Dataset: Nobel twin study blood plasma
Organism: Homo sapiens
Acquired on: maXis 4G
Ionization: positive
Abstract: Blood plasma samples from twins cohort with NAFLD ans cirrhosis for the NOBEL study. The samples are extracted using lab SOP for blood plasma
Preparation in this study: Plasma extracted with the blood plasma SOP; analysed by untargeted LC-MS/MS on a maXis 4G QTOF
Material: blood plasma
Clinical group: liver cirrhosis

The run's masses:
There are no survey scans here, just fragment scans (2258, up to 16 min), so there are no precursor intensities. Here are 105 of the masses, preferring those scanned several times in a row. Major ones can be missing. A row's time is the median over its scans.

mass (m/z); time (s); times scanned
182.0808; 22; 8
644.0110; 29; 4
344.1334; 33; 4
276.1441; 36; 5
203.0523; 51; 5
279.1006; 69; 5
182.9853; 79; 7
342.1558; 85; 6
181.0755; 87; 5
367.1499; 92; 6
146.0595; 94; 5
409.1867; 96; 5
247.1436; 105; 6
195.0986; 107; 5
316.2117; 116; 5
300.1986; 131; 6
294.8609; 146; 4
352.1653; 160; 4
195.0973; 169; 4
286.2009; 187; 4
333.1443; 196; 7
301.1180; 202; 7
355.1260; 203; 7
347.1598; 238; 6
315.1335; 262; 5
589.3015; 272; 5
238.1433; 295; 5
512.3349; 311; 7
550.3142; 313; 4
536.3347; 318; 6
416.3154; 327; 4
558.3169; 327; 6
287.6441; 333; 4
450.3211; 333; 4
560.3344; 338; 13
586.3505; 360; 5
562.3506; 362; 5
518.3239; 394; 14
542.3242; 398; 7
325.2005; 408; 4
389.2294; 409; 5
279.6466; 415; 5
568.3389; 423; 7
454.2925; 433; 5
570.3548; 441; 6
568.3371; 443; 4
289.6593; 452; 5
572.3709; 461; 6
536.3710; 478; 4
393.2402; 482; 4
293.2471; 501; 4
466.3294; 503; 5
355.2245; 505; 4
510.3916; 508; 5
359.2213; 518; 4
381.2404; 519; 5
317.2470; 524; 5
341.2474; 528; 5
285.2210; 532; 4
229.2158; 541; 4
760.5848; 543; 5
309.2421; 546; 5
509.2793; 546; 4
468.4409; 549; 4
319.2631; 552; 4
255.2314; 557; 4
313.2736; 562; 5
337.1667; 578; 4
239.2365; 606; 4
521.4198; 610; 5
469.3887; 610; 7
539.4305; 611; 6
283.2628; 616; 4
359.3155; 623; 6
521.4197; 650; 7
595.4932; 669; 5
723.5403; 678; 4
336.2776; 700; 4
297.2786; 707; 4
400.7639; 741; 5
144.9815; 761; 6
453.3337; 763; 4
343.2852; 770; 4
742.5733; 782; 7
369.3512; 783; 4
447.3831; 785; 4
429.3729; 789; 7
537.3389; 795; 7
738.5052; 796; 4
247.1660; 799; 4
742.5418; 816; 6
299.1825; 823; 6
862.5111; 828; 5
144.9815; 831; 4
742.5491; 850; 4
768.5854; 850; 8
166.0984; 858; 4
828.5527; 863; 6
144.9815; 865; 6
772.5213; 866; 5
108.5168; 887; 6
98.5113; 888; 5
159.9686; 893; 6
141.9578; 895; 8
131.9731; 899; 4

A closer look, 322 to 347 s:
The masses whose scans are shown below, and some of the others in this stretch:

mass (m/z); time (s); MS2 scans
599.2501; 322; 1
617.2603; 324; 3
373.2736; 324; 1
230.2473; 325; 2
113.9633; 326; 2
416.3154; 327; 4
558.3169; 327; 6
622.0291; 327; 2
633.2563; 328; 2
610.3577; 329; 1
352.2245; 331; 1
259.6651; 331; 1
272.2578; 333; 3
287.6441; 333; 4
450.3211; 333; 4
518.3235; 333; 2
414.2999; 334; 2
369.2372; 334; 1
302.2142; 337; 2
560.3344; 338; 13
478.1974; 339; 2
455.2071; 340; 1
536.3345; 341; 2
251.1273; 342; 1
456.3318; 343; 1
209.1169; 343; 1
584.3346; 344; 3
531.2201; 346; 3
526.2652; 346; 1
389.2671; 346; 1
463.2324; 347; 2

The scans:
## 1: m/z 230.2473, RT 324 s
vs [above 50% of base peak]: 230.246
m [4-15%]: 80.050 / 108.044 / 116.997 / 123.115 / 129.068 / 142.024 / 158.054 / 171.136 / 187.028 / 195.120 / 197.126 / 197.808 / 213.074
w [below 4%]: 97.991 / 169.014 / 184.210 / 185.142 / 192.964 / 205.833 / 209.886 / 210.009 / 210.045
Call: Composition C14H32NO+; not identified further. A better scan would help confirm this.

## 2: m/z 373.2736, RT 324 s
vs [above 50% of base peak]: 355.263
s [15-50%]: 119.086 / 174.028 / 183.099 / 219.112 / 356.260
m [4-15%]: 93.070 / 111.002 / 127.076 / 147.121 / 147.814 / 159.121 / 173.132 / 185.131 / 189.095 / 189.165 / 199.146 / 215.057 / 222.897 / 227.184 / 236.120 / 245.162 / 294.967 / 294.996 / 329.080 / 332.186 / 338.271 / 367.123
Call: Composition C24H37O3+; not identified further. Much of the strong signal is not assigned to this ion.

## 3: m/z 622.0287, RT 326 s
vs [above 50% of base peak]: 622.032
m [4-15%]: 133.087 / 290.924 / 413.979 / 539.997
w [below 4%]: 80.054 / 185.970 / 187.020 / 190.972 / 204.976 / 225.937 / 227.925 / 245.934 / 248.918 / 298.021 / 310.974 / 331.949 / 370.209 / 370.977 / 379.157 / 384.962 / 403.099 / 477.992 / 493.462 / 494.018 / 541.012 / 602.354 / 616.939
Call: No formula scored well. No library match.

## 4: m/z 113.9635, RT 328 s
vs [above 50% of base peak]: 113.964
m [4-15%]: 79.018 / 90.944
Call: Reads as inorganic or metal-containing ion. A better scan would help confirm this.

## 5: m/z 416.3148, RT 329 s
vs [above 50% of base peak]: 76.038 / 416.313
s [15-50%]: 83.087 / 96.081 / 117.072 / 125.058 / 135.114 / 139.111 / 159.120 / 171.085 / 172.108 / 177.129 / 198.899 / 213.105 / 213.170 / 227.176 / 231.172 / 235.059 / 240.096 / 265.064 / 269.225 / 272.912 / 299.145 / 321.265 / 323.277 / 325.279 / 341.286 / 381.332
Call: [M+H-H2O]+ of C26H43NO4; probably Glycolithocholic acid, CC(CCC(=O)NCC(=O)O)C1CCC2C3CCC4CC(O)CCC4(C)C3CCC12C or a near isomer. Much of the strong signal is not assigned to this ion.

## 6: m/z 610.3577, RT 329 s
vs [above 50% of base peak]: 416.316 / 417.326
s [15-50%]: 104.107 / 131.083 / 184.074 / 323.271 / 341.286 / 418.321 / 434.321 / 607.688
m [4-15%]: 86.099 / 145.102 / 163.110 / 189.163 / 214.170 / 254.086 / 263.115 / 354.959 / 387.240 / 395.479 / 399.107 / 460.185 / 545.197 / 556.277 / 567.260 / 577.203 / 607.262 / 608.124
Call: Ion C32H52NO10+, likely [M+H]+ of C32H51NO10; structure open.
Possible structures for C32H51NO10 [M+H]+ (probability):
- CC(CCC(=O)NCC(=O)O)C1CCC2C3CCC4CC(OC5OC(C(=O)O)C(O)C(O)C5O)CCC4(C)C3CCC12C (32%)
- something else (68%)
Annotated peaks:
- 104.107 C5H14NO+
- 163.110 C11H15O+
- 189.163 C14H21+
- 254.086 C8H16NO8+
- 323.271 C24H35+
- 387.240 C23H33NO4+•
- 416.316 C26H42NO3+

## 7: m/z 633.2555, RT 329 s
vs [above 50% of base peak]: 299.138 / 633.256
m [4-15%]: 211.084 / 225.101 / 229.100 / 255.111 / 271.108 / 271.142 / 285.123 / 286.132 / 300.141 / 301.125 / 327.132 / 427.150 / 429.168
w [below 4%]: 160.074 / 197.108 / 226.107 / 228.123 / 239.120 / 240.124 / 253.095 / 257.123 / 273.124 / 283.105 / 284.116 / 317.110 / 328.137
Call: Ion formula probably C33H37N4O9+.
Annotated peaks:
- 225.101 C14H13N2O+
- 226.107 C11H16NO4+
- 228.123 C11H18NO4+
- 229.100 C18H13+
- 253.095 C15H13N2O2+
- 255.111 C15H15N2O2+
- 271.142 C16H19N2O2+
- 283.105 C16H15N2O3+
- 284.116 C19H14N3+
- 285.123 C16H17N2O3+
- 286.132 C19H16N3+
- 299.138 C17H19N2O3+
- 327.132 C18H19N2O4+
- 429.168 C27H25O5+
- 633.256 precursor

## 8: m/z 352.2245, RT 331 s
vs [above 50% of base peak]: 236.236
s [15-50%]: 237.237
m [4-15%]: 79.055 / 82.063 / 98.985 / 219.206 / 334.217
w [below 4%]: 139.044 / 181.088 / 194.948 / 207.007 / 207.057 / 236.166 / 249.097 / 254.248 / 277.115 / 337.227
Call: Ion formula probably C16H35NO5P+. A better scan would help confirm this.

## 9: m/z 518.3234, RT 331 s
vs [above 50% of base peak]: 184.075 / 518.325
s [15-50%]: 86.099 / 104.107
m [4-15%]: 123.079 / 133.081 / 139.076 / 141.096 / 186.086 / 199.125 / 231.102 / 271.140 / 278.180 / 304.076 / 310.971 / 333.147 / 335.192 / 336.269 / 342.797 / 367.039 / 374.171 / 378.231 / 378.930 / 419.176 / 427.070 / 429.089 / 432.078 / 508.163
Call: A weak lead: LPC 18:3, C26H48NO7P, [M+H]+.
Annotated peaks:
- 104.107 C5H14NO+
- 123.079 C8H11O+
- 139.076 C8H11O2+
- 184.075 C12H10NO+
- 336.269 C24H34N+
- 374.171 C17H29NO6P+
- 518.325 precursor

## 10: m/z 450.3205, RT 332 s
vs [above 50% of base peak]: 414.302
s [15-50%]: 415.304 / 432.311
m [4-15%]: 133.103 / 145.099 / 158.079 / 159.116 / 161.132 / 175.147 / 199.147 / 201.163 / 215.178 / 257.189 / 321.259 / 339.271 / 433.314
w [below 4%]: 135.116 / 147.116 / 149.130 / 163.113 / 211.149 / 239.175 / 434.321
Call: Composition C26H44NO5+; not identified further. A better scan would help confirm this.

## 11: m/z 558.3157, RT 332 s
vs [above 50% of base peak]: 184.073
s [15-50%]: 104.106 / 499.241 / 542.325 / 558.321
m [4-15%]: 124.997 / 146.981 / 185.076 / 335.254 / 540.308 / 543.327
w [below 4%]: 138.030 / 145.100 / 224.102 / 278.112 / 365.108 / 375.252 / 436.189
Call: Ion formula probably C26H50NNaO8P+.
Annotated peaks:
- 104.106 C5H14NO+
- 146.981 C2H5NaO4P+
- 335.254 C19H36NaO3+
- 499.241 C23H41NaO8P+ (C3H9N lost)

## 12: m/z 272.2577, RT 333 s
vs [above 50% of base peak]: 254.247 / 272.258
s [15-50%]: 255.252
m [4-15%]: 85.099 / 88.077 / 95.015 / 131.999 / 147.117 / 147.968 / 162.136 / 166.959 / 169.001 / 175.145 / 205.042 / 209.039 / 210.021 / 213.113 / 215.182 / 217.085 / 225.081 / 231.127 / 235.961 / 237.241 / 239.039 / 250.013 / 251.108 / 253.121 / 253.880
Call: Composition C16H34NO2+; not identified further.
Annotated peaks:
- 254.247 C16H32NO+ (H2O lost)
- 272.258 precursor

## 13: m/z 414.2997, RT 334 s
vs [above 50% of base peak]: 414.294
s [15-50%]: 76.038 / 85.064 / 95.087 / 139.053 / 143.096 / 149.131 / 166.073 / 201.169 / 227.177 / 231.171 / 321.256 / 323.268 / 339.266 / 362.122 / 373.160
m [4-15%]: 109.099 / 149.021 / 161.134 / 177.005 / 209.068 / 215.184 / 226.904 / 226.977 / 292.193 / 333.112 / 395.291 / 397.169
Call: Mass differences fit C2H5NO2 to 339.266. By mass alone: 149.131 C11H17+. No formula scored well. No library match.

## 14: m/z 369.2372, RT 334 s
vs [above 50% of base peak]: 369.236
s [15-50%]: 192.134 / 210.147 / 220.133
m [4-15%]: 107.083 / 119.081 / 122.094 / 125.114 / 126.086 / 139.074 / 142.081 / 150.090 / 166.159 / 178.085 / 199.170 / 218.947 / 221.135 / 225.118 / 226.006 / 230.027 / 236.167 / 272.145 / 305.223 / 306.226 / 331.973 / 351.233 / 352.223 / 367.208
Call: By mass alone: 119.081 C4H11N2O2+. No formula scored well. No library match.

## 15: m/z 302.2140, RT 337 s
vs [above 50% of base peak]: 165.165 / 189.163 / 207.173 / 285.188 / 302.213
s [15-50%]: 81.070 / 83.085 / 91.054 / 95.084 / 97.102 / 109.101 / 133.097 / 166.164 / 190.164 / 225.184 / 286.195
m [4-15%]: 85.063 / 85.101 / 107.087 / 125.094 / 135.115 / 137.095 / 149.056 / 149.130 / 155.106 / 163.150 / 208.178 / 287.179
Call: Composition C16H32NO2S+; not identified further.
Annotated peaks:
- 81.070 C6H9+
- 83.085 C6H11+
- 85.101 C6H13+
- 91.054 C7H7+
- 109.101 C8H13+
- 137.095 C9H13O+
- 155.106 C9H15O2+
- 189.163 C14H21+
- 207.173 C14H23O+
- 225.184 C14H25O2+ (C2H7NS lost)
- 285.188 C16H29O2S+ (NH3 lost)
- 302.213 precursor

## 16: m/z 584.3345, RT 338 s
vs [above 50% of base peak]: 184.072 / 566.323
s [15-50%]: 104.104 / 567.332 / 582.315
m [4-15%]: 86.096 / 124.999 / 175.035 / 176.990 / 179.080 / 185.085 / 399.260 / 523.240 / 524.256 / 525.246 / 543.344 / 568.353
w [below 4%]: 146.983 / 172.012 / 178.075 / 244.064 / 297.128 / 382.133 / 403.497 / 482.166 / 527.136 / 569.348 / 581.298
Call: Ion C30H51NO8P+, likely [M+H]+ of C30H50NO8P; structure open.
Annotated peaks:
- 86.096 C5H12N+
- 124.999 C2H6O4P+
- 184.072 C5H15NO4P+
- 566.323 C30H49NO7P+ (H2O lost)
- 567.332 C30H50NO7P+•

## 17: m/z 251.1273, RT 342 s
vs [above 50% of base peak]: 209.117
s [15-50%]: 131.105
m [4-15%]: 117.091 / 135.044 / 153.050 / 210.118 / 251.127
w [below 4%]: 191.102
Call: Ion C14H19O4+, likely [M+H]+ of C14H18O4; structure open. A better scan would help confirm this.
Possible structures (probability):
- CCCCCc1oc(CCC(=O)O)c(C(=O)O)c1C as [M+H-H2O]+ (18%)
- CC(=O)OC(C)=C1COC2(C)C=C(C)C(=O)CC12 as [M+H]+ (5%)
- [2-acetyloxy-4-(2-methylpropyl)phenyl] acetate, CC(=O)Oc1ccc(CC(C)C)cc1OC(C)=O as [M+H]+ (4%)
- something else (73%)
Annotated peaks:
- 131.105 C7H15O2+
- 135.044 C8H7O2+
- 209.117 C12H17O3+ (C2H2O lost)
- 251.127 precursor

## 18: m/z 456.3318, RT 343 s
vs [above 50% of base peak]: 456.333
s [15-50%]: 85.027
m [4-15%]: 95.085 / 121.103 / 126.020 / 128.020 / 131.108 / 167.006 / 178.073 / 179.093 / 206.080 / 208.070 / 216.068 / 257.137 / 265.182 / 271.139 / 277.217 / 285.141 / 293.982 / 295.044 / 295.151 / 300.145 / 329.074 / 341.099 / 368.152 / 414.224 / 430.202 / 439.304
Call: Mass differences fit NH3 to 439.304. By mass alone: 95.085 C7H11+, 85.027 C4H5O2+. No formula scored well. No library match.

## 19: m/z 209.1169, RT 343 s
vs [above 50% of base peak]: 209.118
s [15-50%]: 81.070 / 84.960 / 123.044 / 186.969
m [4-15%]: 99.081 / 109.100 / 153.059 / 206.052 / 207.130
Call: By mass alone: 123.044 C7H7O2+, 81.070 C6H9+. No formula scored well. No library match.

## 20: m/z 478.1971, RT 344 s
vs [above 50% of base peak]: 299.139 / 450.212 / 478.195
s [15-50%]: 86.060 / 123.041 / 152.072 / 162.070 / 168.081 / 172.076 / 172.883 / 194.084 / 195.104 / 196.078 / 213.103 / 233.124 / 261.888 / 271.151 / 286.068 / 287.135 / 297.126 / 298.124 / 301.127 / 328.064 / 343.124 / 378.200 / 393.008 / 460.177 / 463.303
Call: Ion formula probably C26H28N3O6+. A better scan would help confirm this.

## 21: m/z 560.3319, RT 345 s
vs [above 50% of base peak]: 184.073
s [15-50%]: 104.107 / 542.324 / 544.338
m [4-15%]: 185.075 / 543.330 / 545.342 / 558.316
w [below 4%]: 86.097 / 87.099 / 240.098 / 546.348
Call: Probably LPC 20:4;O, C28H50NO8P, as [M+H]+.
Annotated peaks:
- 104.107 C5H14NO+
- 184.073 C5H15NO4P+
- 542.324 C28H49NO7P+ (H2O lost)

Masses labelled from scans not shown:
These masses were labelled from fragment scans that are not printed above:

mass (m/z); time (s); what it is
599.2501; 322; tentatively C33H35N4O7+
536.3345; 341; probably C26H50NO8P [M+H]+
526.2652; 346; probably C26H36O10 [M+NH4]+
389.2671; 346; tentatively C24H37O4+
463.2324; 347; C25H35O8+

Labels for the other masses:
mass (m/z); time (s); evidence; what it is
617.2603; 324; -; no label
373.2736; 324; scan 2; probably C24H37O3+ (the spectrum may be mixed)
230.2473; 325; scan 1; probably C14H32NO+
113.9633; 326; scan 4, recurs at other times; probably an inorganic or metal-containing ion (perhaps background, or a peak's tail)
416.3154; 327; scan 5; likely Glycolithocholic acid or an isomer, C26H43NO4 [M+H-H2O]+ (the spectrum may be mixed)
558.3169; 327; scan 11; tentatively C26H50NNaO8P+
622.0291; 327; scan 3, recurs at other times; no label (perhaps background, or a peak's tail)
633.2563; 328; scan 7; tentatively C33H37N4O9+
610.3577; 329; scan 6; probably C32H51NO10 [M+H]+
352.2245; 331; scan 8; tentatively C16H35NO5P+
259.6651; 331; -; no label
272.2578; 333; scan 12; C16H34NO2+
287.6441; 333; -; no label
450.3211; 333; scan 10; probably C26H44NO5+
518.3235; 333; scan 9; tentatively LPC 18:3, C26H48NO7P [M+H]+
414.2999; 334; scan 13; no label
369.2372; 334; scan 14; no label
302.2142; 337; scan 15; C16H32NO2S+
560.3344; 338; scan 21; likely LPC 20:4;O, C28H50NO8P [M+H]+
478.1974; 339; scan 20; tentatively C26H28N3O6+
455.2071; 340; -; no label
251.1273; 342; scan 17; probably C14H18O4 [M+H]+
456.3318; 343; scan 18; no label
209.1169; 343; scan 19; no label
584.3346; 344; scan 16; probably C30H50NO8P [M+H]+
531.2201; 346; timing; probably [M+Na]+ of the molecule that gives 526.2652 (C26H36O10)

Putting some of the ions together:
- At 346 s, 2 masses probably come from one molecule, C26H36O10: 526.2652 [M+NH4]+ and 531.2201 [M+Na]+.